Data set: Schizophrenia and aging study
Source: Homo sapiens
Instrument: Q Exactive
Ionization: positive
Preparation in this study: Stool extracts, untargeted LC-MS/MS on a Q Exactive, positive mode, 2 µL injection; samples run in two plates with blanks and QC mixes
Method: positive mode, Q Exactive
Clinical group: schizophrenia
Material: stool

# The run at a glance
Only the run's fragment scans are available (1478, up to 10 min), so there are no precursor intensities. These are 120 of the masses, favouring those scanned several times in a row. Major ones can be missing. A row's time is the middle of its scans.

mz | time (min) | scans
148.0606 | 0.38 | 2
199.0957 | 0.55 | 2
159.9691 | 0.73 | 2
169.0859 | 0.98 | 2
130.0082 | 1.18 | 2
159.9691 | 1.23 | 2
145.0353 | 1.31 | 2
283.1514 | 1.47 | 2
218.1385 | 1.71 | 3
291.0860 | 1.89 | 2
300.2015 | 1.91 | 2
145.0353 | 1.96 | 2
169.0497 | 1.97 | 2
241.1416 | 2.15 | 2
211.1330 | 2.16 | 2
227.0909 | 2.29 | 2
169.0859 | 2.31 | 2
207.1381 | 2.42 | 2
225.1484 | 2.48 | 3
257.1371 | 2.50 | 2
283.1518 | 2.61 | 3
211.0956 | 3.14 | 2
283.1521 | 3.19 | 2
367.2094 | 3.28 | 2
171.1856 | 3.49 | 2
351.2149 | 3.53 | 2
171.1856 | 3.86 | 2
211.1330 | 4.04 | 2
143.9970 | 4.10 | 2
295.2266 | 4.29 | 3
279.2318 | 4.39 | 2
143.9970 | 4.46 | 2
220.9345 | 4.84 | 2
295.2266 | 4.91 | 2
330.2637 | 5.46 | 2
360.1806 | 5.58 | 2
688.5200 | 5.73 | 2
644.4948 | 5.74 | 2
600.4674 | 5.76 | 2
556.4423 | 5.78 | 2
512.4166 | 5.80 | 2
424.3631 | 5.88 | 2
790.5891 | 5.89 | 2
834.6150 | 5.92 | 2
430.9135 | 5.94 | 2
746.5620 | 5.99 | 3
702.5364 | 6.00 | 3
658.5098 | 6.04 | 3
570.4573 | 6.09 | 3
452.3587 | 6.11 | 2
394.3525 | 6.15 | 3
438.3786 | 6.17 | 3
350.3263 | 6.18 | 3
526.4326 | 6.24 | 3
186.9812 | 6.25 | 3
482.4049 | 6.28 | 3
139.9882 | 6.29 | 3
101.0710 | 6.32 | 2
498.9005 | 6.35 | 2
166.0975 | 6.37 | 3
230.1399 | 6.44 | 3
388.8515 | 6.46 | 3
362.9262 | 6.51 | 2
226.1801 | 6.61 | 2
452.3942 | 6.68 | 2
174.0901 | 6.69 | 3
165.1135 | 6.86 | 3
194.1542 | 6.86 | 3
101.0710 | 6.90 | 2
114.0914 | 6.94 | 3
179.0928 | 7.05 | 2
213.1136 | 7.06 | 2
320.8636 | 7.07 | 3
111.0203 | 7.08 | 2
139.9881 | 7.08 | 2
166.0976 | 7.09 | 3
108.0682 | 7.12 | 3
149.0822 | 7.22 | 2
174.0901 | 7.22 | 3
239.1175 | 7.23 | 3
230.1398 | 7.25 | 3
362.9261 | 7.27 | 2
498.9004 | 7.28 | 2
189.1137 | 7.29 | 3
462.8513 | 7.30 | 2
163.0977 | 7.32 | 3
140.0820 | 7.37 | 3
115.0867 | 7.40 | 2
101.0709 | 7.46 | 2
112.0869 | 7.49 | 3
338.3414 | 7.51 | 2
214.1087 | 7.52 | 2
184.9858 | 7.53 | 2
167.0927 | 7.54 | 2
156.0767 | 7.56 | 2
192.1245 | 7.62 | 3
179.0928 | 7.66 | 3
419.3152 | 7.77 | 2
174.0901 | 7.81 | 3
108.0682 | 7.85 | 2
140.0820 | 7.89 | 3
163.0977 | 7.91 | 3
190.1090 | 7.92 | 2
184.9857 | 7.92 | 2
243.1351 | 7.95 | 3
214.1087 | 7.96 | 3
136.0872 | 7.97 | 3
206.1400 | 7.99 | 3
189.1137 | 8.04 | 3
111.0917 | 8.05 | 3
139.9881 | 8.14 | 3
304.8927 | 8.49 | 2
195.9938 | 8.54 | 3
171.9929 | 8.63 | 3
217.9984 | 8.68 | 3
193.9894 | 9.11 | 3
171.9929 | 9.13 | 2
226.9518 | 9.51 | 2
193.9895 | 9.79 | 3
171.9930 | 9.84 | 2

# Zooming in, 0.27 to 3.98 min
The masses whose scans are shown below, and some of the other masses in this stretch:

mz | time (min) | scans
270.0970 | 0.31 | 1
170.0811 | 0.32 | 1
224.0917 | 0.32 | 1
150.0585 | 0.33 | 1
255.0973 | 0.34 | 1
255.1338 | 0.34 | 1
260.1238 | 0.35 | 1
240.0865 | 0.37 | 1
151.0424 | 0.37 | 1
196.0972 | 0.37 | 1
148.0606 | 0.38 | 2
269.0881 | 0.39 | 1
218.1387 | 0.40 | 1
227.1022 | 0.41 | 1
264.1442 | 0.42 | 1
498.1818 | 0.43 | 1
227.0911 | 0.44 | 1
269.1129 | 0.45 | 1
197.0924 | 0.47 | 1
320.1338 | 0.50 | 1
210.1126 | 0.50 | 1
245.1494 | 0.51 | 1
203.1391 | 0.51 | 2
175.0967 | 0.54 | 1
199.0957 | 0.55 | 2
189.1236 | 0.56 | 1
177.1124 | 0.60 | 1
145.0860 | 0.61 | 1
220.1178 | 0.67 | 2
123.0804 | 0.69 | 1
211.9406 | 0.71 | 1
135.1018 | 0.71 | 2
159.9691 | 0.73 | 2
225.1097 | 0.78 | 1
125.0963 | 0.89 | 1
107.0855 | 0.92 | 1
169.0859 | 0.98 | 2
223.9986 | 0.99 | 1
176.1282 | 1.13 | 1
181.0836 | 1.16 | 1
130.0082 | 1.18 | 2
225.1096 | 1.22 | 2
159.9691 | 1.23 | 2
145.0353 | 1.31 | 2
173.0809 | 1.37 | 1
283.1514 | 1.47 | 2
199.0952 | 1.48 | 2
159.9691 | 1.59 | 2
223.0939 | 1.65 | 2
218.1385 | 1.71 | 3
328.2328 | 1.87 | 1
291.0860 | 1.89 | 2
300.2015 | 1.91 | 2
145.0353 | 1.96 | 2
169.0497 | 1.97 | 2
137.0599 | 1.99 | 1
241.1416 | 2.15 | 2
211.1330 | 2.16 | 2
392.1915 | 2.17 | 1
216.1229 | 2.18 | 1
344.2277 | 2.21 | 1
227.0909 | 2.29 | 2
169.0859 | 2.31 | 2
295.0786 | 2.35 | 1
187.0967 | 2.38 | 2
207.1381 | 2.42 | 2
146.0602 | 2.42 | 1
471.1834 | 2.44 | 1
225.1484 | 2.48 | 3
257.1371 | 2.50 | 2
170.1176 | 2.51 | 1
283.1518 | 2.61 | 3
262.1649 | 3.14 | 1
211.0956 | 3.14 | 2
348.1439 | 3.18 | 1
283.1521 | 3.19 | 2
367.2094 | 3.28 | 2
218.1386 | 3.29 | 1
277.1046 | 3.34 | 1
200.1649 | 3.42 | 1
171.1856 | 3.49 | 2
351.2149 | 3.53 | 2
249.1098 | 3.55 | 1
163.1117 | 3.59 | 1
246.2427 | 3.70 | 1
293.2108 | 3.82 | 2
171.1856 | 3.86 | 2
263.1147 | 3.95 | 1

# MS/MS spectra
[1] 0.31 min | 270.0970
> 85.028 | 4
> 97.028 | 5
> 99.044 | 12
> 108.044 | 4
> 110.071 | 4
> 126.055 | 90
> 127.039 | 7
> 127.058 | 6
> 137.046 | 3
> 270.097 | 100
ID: Ion formula C12H16NO6+; adduct and structure open.
Peak formulas, by exact mass: 85.028: C4H5O2+ | 97.028: C5H5O2+ | 99.044: C5H7O2+ | 108.044: C6H6NO+ | 126.055: C6H8NO2+ | 127.039: C6H7O3+ | 270.097: C12H16NO6+ (precursor)

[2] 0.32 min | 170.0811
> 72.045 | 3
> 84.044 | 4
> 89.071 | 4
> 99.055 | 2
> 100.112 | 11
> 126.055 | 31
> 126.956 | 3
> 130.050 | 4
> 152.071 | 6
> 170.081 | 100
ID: Ion formula C8H12NO3+; adduct and structure open.
Peak formulas, by exact mass: 72.045: C3H6NO+ (loss of C5H6O2) | 84.044: C4H6NO+ (loss of C4H6O2) | 126.055: C6H8NO2+ (loss of C2H4O) | 130.050: C5H8NO3+ (loss of C3H4) | 152.071: C8H10NO2+ (loss of H2O) | 170.081: C8H12NO3+ (precursor)

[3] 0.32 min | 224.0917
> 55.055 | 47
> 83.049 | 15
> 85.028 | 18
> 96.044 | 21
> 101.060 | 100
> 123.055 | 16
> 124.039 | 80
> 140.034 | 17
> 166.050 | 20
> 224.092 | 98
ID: Ion formula C11H14NO4+; adduct and structure open.
Peak formulas, by exact mass: 55.055: C4H7+ | 83.049: C5H7O+ | 85.028: C4H5O2+ | 96.044: C5H6NO+ | 101.060: C5H9O2+ | 124.039: C6H6NO2+ | 140.034: C6H6NO3+ (loss of C5H8O) | 166.050: C8H8NO3+ (loss of C3H6O) | 224.092: C11H14NO4+ (precursor)

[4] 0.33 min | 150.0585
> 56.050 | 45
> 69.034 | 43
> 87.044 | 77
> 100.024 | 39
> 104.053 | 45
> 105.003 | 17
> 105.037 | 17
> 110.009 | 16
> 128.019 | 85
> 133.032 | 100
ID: C5H12NO2S+; most likely C5H11NO2S as [M+H]+. No structure assigned.
Structure candidates for C5H11NO2S [M+H]+, most likely first: Methionine, CSCCC(N)C(=O)O, p=0.18 | something else, p=0.82
Peak formulas, by exact mass: 56.050: C3H6N+ (loss of C2H6O2S) | 69.034: C4H5O+ | 87.044: C4H7O2+ (loss of CH5NS) | 104.053: C4H10NS+ (loss of CH2O2) | 105.037: C4H9OS+ (loss of CH3NO) | 133.032: C5H9O2S+ (loss of NH3)

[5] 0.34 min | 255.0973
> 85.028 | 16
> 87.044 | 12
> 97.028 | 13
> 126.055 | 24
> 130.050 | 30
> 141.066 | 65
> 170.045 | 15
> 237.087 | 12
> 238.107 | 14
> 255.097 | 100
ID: Ion formula C11H15N2O5+; adduct and structure open.
Peak formulas, by exact mass: 85.028: C4H5O2+ | 87.044: C4H7O2+ | 97.028: C5H5O2+ | 126.055: C6H8NO2+ | 130.050: C5H8NO3+ | 141.066: C6H9N2O2+ | 170.045: C7H8NO4+ (loss of C4H7NO) | 237.087: C11H13N2O4+ (loss of H2O) | 255.097: C11H15N2O5+ (precursor)

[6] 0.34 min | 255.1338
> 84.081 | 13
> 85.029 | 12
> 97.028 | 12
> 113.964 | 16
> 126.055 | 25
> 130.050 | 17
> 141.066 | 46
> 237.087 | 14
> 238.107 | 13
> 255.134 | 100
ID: Ion formula C12H19N2O4+; adduct and structure open.
Peak formulas, by exact mass: 84.081: C5H10N+ | 85.029: C4H5O2+ | 97.028: C5H5O2+ | 126.055: C6H8NO2+ | 130.050: C5H8NO3+ | 141.066: C6H9N2O2+ | 238.107: C12H16NO4+ (loss of NH3) | 255.134: C12H19N2O4+ (precursor)

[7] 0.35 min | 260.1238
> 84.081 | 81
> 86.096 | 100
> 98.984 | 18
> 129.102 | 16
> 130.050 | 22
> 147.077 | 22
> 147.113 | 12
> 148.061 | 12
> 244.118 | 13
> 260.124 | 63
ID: C10H18N3O5+; most likely C10H17N3O5 as [M+H]+. No structure assigned.
Peak formulas, by exact mass: 84.081: C5H10N+ | 86.096: C5H12N+ | 129.102: C6H13N2O+ | 130.050: C5H8NO3+ | 147.077: C5H11N2O3+ | 147.113: C6H15N2O2+ | 148.061: C5H10NO4+ | 260.124: C10H18N3O5+ (precursor)

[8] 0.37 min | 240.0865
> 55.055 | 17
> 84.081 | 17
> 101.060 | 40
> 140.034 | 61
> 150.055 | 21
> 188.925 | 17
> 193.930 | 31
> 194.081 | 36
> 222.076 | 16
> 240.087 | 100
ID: C11H14NO5+; most likely C11H13NO5 as [M+H]+. No structure assigned.
Structure candidates for C11H13NO5 [M+H]+, most likely first: 5-(4-nitrophenoxy)pentanoic acid, O=C(O)CCCCOc1ccc([N+](=O)[O-])cc1, p=0.14 | something else, p=0.86
Peak formulas, by exact mass: 55.055: C4H7+ | 84.081: C5H10N+ | 101.060: C5H9O2+ | 140.034: C6H6NO3+ | 150.055: C8H8NO2+ (loss of C3H6O3) | 194.081: C10H12NO3+ (loss of CH2O2) | 222.076: C11H12NO4+ (loss of H2O) | 240.087: C11H14NO5+ (precursor)

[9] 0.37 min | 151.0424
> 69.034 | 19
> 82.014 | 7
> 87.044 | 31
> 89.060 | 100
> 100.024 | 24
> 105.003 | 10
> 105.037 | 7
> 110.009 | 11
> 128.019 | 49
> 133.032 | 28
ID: Tentative composition C5H11O3S+.
Peak formulas, by exact mass: 69.034: C4H5O+ | 87.044: C4H7O2+ (loss of CH4OS) | 89.060: C4H9O2+ (loss of CH2OS) | 105.037: C4H9OS+ (loss of CH2O2) | 133.032: C5H9O2S+ (loss of H2O)

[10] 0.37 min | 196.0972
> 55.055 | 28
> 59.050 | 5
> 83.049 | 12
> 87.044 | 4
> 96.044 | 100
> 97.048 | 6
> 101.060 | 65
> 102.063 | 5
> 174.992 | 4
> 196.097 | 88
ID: Ion formula C10H14NO3+; adduct and structure open.
Structure candidates for C10H13NO3 [M+H]+, most likely first: 5-(4-oxo-1-pyridinyl)pentanoic acid, O=C(O)CCCCn1ccc(=O)cc1, p=0.14 | O=C([O-])CCCC[n+]1cccc(O)c1 (in silico), p=0.03 | something else, p=0.83
Peak formulas, by exact mass: 55.055: C4H7+ | 59.050: C3H7O+ | 83.049: C5H7O+ | 87.044: C4H7O2+ | 96.044: C5H6NO+ | 101.060: C5H9O2+ (loss of C5H5NO) | 196.097: C10H14NO3+ (precursor)

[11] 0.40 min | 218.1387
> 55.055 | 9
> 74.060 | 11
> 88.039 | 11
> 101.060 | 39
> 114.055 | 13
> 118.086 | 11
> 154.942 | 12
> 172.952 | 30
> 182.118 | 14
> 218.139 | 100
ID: Ion formula C10H20NO4+; adduct and structure open.
Peak formulas, by exact mass: 55.055: C4H7+ | 74.060: C3H8NO+ | 88.039: C3H6NO2+ | 101.060: C5H9O2+ | 114.055: C5H8NO2+ | 118.086: C5H12NO2+ | 182.118: C10H16NO2+ (loss of 2 H2O) | 218.139: C10H20NO4+ (precursor)

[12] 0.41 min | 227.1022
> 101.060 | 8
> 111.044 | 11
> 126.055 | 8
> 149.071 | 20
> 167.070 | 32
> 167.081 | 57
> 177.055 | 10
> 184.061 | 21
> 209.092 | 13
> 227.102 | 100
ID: C10H15N2O4+; most likely C10H14N2O4 as [M+H]+. No structure assigned.
Structure candidates for C10H14N2O4 [M+H]+, most likely first: O=C(O)CCC1C=NC(CCC(=O)O)C=N1, p=0.12 | Cyclo(Pro-Glu), O=C(O)CCC1NC(=O)C2CCCN2C1=O, p=0.04 | something else, p=0.84
Peak formulas, by exact mass: 101.060: C5H9O2+ | 111.044: C6H7O2+ | 126.055: C6H8NO2+ | 149.071: C8H9N2O+ (loss of C2H6O3) | 167.070: C9H11O3+ (loss of CH4N2O) | 167.081: C8H11N2O2+ (loss of C2H4O2) | 184.061: C8H10NO4+ (loss of C2H5N) | 209.092: C10H13N2O3+ (loss of H2O) | 227.102: C10H15N2O4+ (precursor)

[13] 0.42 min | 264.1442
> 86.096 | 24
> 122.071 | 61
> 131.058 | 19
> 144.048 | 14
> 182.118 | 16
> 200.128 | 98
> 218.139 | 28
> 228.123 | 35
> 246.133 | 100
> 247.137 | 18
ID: C11H22NO6+; most likely C11H21NO6 as [M+H]+. No structure assigned.
Structure candidates for C11H21NO6 [M+H]+, most likely first: CC(C)CC(NCC(=O)C(O)C(O)CO)C(=O)O, p=0.19 | CC(C)CC(NCC1(O)OCC(O)C1O)C(=O)O (in silico), p=0.06 | something else, p=0.75
Peak formulas, by exact mass: 86.096: C5H12N+ | 182.118: C10H16NO2+ | 200.128: C10H18NO3+ (loss of CH2O2 + H2O) | 218.139: C10H20NO4+ (loss of CH2O2) | 228.123: C11H18NO4+ (loss of 2 H2O) | 246.133: C11H20NO5+ (loss of H2O)

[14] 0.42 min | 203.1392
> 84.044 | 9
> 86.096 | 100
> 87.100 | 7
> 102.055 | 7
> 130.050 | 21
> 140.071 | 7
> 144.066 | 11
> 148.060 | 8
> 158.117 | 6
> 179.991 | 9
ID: C9H19N2O3+; most likely C9H18N2O3 as [M+H]+. No structure assigned. Class: Carboxylic acids and derivatives.
Peak formulas, by exact mass: 84.044: C4H6NO+ | 86.096: C5H12N+ | 102.055: C4H8NO2+ | 130.050: C5H8NO3+ (loss of C4H11N) | 140.071: C7H10NO2+ | 144.066: C6H10NO3+ (loss of C3H9N) | 158.117: C8H16NO2+ (loss of CH3NO)

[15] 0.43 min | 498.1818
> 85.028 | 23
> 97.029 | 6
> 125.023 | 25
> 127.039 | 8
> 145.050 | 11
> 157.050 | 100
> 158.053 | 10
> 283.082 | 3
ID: C19H32NO14+; most likely C19H28O14 as [M+NH4]+. No structure assigned.
Structure candidates for C19H28O14 [M+NH4]+, most likely first: COc1cc(OC2OC(COC3OC(CO)C(O)C(O)C3O)C(O)C(O)C2O)cc(O)c1O (in silico), p=0.09 | COc1c(O)cc(OC2OC(COC3OC(CO)C(O)C(O)C3O)C(O)C(O)C2O)cc1O (in silico), p=0.04 | something else, p=0.87
Peak formulas, by exact mass: 85.028: C4H5O2+ | 97.029: C5H5O2+ | 125.023: C6H5O3+ | 127.039: C6H7O3+ | 145.050: C6H9O4+ | 157.050: C7H9O4+

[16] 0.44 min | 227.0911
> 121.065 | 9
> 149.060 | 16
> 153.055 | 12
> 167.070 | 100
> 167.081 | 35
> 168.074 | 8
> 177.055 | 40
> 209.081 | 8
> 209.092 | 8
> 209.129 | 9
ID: C11H15O5+; most likely C11H14O5 as [M+H]+. No structure assigned.
Peak formulas, by exact mass: 121.065: C8H9O+ | 149.060: C9H9O2+ (loss of C2H6O3) | 153.055: C8H9O3+ (loss of C3H6O2) | 167.070: C9H11O3+ (loss of C2H4O2) | 177.055: C10H9O3+ | 209.081: C11H13O4+ (loss of H2O)

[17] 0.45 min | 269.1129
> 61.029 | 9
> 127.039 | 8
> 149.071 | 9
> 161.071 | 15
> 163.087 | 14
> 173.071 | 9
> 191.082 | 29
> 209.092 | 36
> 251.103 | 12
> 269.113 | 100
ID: C12H17N2O5+; most likely C12H16N2O5 as [M+H]+. No structure assigned.
Peak formulas, by exact mass: 61.029: C2H5O2+ | 127.039: C6H7O3+ | 149.071: C8H9N2O+ | 161.071: C9H9N2O+ | 163.087: C9H11N2O+ | 173.071: C10H9N2O+ | 191.082: C10H11N2O2+ (loss of C2H6O3) | 209.092: C10H13N2O3+ (loss of C2H4O2) | 251.103: C12H15N2O4+ (loss of H2O) | 269.113: C12H17N2O5+ (precursor)

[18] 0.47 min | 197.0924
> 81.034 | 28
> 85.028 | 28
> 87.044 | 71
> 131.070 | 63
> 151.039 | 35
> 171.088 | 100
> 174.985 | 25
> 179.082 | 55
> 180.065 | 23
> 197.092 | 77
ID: C9H13N2O3+; most likely C9H12N2O3 as [M+H]+. No structure assigned. This scan alone may not settle the call.
Structure candidates, most likely first: O=C(O)CCC(=O)c1cccnc1 as [M+NH4]+, p=0.14 | 2-(hydroxymethyl)-5-pyrimidin-2-yloxolan-3-ol, OCC1OC(c2ncccn2)CC1O as [M+H]+, p=0.05 | something else, p=0.81
Peak formulas, by exact mass: 81.034: C5H5O+ | 85.028: C4H5O2+ | 87.044: C4H7O2+ | 131.070: C6H11O3+ (loss of C3H2N2) | 151.039: C8H7O3+ (loss of CH6N2) | 179.082: C9H11N2O2+ (loss of H2O) | 180.065: C9H10NO3+ (loss of NH3) | 197.092: C9H13N2O3+ (precursor)

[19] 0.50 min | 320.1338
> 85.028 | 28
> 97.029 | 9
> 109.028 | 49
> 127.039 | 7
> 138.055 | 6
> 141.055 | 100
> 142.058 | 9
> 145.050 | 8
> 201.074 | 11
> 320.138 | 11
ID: C13H22NO8+; most likely C13H18O8 as [M+NH4]+. No structure assigned.
Structure candidates for C13H18O8 [M+NH4]+, most likely first: Methoxybenzenediol + O-Hex, COc1cc(O)ccc1OC1OC(CO)C(O)C(O)C1O, p=0.26 | COc1cc(O)cc(OC2OC(CO)C(O)C(O)C2O)c1, p=0.13 | Tachioside, COc1cc(OC2OC(CO)C(O)C(O)C2O)ccc1O, p=0.12 | COc1ccc(O)c(OC2OC(CO)C(O)C(O)C2O)c1, p=0.07 | COc1c(O)cccc1OC1OC(CO)C(O)C(O)C1O, p=0.06 | something else, p=0.36
Peak formulas, by exact mass: 85.028: C4H5O2+ | 97.029: C5H5O2+ | 109.028: C6H5O2+ | 127.039: C6H7O3+ | 141.055: C7H9O3+ | 145.050: C6H9O4+ | 320.138: C13H22NO8+ (precursor)

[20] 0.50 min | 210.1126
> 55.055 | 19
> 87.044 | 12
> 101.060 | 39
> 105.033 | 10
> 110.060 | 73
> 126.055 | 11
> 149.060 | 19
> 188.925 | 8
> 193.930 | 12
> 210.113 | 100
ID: Ion formula C11H16NO3+; adduct and structure open.
Peak formulas, by exact mass: 55.055: C4H7+ | 87.044: C4H7O2+ | 101.060: C5H9O2+ | 105.033: C7H5O+ | 110.060: C6H8NO+ | 126.055: C6H8NO2+ (loss of C5H8O) | 149.060: C9H9O2+ (loss of C2H7NO) | 210.113: C11H16NO3+ (precursor)

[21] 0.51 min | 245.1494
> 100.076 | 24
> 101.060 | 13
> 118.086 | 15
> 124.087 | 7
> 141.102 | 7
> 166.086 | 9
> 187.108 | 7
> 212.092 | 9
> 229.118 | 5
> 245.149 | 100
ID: Ion formula C11H21N2O4+; adduct and structure open. Class: Carboxylic acids and derivatives.
Peak formulas, by exact mass: 100.076: C5H10NO+ | 101.060: C5H9O2+ | 118.086: C5H12NO2+ | 141.102: C7H13N2O+ | 166.086: C9H12NO2+ | 187.108: C8H15N2O3+ (loss of C3H6O) | 229.118: C10H17N2O4+ (loss of CH4) | 245.149: C11H21N2O4+ (precursor)

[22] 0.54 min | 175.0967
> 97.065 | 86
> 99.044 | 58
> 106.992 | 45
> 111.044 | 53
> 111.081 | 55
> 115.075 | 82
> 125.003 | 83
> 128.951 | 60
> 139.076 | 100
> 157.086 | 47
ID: Ion formula C8H15O4+; adduct and structure open.
Peak formulas, by exact mass: 97.065: C6H9O+ (loss of C2H6O3) | 99.044: C5H7O2+ (loss of C3H8O2) | 111.044: C6H7O2+ | 111.081: C7H11O+ (loss of CH2O2 + H2O) | 115.075: C6H11O2+ (loss of C2H4O2) | 139.076: C8H11O2+ (loss of 2 H2O) | 157.086: C8H13O3+ (loss of H2O)

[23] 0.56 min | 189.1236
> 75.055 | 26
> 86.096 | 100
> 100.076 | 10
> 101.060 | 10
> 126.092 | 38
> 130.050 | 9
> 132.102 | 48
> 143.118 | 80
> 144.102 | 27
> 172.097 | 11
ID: C8H17N2O3+; most likely C8H16N2O3 as [M+H]+. No structure assigned. Class: Carboxylic acids and derivatives.
Structure candidates for C8H16N2O3 [M+H]+, most likely first: Gly-Ile, CCC(C)C(NC(=O)CN)C(=O)O, p=0.21 | Gly-Leu, CC(C)CC(NC(=O)CN)C(=O)O, p=0.04 | something else, p=0.75
Peak formulas, by exact mass: 75.055: C2H7N2O+ | 86.096: C5H12N+ | 100.076: C5H10NO+ (loss of C3H7NO2) | 101.060: C5H9O2+ (loss of C3H8N2O) | 126.092: C7H12NO+ (loss of CH5NO2) | 130.050: C5H8NO3+ (loss of C3H9N) | 132.102: C6H14NO2+ (loss of C2H3NO) | 143.118: C7H15N2O+ (loss of CH2O2) | 144.102: C7H14NO2+ (loss of CH3NO) | 172.097: C8H14NO3+ (loss of NH3)

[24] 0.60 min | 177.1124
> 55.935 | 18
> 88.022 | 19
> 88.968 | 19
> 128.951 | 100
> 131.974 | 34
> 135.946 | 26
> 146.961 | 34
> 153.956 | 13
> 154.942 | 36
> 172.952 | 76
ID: C8H17O4+; most likely C8H16O4 as [M+H]+. No structure assigned. Much of the strong signal is not assigned to this ion.

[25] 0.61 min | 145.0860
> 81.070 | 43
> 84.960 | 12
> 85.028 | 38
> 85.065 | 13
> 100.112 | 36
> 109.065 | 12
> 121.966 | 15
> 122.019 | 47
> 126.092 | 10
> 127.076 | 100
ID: C7H13O3+; most likely C7H12O3 as [M+H]+. No structure assigned.
Structure candidates for C7H12O3 [M+H]+, most likely first: 3-(oxolan-2-yl)propanoic acid, O=C(O)CCC1CCCO1, p=0.06 | 5-(2-hydroxypropyl)oxolan-2-one, CC(O)CC1CCC(=O)O1, p=0.04 | something else, p=0.90
Peak formulas, by exact mass: 81.070: C6H9+ (loss of CH2O2 + H2O) | 85.028: C4H5O2+ (loss of C3H8O) | 85.065: C5H9O+ (loss of C2H4O2) | 109.065: C7H9O+ (loss of 2 H2O) | 127.076: C7H11O2+ (loss of H2O)

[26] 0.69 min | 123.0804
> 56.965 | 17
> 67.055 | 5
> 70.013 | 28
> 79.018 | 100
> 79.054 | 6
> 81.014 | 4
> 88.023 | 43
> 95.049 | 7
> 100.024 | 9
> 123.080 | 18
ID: C8H11O+; most likely C8H10O as [M+H]+. No structure assigned.
Peak formulas, by exact mass: 67.055: C5H7+ (loss of C3H4O) | 79.018: C5H3O+ (loss of C3H8) | 79.054: C6H7+ (loss of C2H4O) | 95.049: C6H7O+ (loss of C2H4) | 123.080: C8H11O+ (precursor)

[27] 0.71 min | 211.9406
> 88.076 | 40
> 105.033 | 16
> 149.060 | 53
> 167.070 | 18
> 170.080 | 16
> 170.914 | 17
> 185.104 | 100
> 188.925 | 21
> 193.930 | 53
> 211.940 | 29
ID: Losses from the precursor: H2O to 193.930.

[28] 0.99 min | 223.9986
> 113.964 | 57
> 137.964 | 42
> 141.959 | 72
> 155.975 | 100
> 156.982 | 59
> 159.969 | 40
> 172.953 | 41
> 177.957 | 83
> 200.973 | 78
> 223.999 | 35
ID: Reads as inorganic or metal-containing ion.

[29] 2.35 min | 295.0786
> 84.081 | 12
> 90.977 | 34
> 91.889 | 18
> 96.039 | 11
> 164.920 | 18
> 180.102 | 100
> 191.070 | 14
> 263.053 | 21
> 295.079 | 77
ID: Losses from the precursor: CH4O to 263.053. Fragments with one fitting formula: 84.081 C5H10N+.

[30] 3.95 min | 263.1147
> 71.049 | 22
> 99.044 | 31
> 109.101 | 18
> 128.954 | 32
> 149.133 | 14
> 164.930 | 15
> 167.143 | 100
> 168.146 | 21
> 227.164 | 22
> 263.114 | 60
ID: Fragments with one fitting formula: 109.101 C8H13+, 99.044 C5H7O2+, 71.049 C4H7O+.

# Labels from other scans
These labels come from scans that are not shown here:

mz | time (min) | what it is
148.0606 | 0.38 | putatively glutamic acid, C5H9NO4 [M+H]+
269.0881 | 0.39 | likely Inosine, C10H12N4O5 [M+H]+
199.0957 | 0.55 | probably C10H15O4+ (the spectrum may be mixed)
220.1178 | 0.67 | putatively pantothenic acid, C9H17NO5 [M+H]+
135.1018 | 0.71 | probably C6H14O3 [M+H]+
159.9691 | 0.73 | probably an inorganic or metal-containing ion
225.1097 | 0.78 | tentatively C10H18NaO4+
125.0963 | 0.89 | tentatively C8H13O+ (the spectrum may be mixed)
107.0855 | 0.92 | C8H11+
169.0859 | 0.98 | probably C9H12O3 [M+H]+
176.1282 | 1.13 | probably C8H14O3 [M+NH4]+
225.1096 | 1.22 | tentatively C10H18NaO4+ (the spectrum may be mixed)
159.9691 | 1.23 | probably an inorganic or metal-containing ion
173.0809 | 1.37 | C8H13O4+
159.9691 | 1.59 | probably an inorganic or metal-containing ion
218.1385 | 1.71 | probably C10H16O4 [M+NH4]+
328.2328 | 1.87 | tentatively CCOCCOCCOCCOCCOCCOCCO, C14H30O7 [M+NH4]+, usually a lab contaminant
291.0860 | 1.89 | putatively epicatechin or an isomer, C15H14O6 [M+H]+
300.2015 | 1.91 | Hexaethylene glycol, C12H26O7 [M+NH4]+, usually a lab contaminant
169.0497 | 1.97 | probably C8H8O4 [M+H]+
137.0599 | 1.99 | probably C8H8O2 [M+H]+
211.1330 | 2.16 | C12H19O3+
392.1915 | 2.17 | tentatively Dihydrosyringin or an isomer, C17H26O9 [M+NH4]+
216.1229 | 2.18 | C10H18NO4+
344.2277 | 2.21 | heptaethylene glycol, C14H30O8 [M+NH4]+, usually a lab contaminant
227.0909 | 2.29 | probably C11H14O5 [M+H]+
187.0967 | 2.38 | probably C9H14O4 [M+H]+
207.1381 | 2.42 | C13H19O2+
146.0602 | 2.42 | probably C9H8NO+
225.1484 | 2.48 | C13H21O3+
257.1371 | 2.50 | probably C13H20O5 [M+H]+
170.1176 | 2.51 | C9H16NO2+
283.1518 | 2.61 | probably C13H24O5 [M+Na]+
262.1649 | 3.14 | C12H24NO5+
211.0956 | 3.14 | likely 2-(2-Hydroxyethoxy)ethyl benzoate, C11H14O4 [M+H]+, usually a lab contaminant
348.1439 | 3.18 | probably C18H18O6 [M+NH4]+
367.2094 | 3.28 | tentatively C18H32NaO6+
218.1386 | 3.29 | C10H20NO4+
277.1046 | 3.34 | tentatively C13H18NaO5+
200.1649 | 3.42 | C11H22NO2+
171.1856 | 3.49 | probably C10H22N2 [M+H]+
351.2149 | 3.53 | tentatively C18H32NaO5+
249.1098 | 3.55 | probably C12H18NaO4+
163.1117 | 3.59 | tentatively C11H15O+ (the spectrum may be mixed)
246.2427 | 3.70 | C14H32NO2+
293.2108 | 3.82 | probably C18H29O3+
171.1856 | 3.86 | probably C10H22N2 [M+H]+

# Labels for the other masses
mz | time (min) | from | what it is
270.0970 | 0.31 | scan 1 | C12H16NO6+
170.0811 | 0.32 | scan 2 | C8H12NO3+
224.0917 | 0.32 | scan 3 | C11H14NO4+
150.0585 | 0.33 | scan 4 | probably C5H11NO2S [M+H]+
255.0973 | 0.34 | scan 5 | C11H15N2O5+
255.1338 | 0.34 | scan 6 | C12H19N2O4+
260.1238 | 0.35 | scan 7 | probably C10H17N3O5 [M+H]+
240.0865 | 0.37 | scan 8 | probably C11H13NO5 [M+H]+
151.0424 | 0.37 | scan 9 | tentatively C5H11O3S+
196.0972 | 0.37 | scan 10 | C10H14NO3+
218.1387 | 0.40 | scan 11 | C10H20NO4+
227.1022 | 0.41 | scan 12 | probably C10H14N2O4 [M+H]+
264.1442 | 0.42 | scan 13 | probably C11H21NO6 [M+H]+
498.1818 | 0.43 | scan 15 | probably C19H28O14 [M+NH4]+
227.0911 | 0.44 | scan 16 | probably C11H14O5 [M+H]+
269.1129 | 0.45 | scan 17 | probably C12H16N2O5 [M+H]+
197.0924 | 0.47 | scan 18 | probably C9H12N2O3 [M+H]+
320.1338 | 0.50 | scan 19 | probably C13H18O8 [M+NH4]+
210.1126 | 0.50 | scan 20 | C11H16NO3+
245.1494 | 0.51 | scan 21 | C11H21N2O4+
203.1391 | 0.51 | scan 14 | probably C9H18N2O3 [M+H]+
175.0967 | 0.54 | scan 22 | C8H15O4+
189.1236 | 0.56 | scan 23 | probably C8H16N2O3 [M+H]+
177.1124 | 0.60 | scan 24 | probably C8H16O4 [M+H]+ (the spectrum may be mixed)
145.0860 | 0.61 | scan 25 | probably C7H12O3 [M+H]+
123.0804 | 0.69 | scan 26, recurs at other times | probably C8H10O [M+H]+ (perhaps background, or a peak's tail)
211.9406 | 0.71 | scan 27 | unknown
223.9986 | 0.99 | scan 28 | probably an inorganic or metal-containing ion
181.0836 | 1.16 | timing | probably [M+Na]+ of the molecule that gives 176.1282 (C8H14O3)
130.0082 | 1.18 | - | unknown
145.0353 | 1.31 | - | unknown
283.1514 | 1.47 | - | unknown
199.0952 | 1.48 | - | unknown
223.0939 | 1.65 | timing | probably [M+Na]+ of the molecule that gives 218.1385 (C10H16O4)
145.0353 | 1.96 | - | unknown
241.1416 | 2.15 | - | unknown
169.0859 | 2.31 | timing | probably [M+H-H2O]+ of the molecule that gives 187.0967 (C9H14O4)
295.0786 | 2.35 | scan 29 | unknown
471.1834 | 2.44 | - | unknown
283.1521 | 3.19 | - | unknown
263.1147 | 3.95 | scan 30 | unknown

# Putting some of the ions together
- At 1.13 min, 2 masses probably come from one molecule, C8H14O3: 176.1282 [M+NH4]+ and 181.0836 [M+Na]+.
- At 1.71 min, 2 masses probably come from one molecule, C10H16O4: 218.1385 [M+NH4]+ and 223.0939 [M+Na]+.
- At 2.38 min, 2 masses probably come from one molecule, C9H14O4: 187.0967 [M+H]+ and 169.0859 [M+H-H2O]+.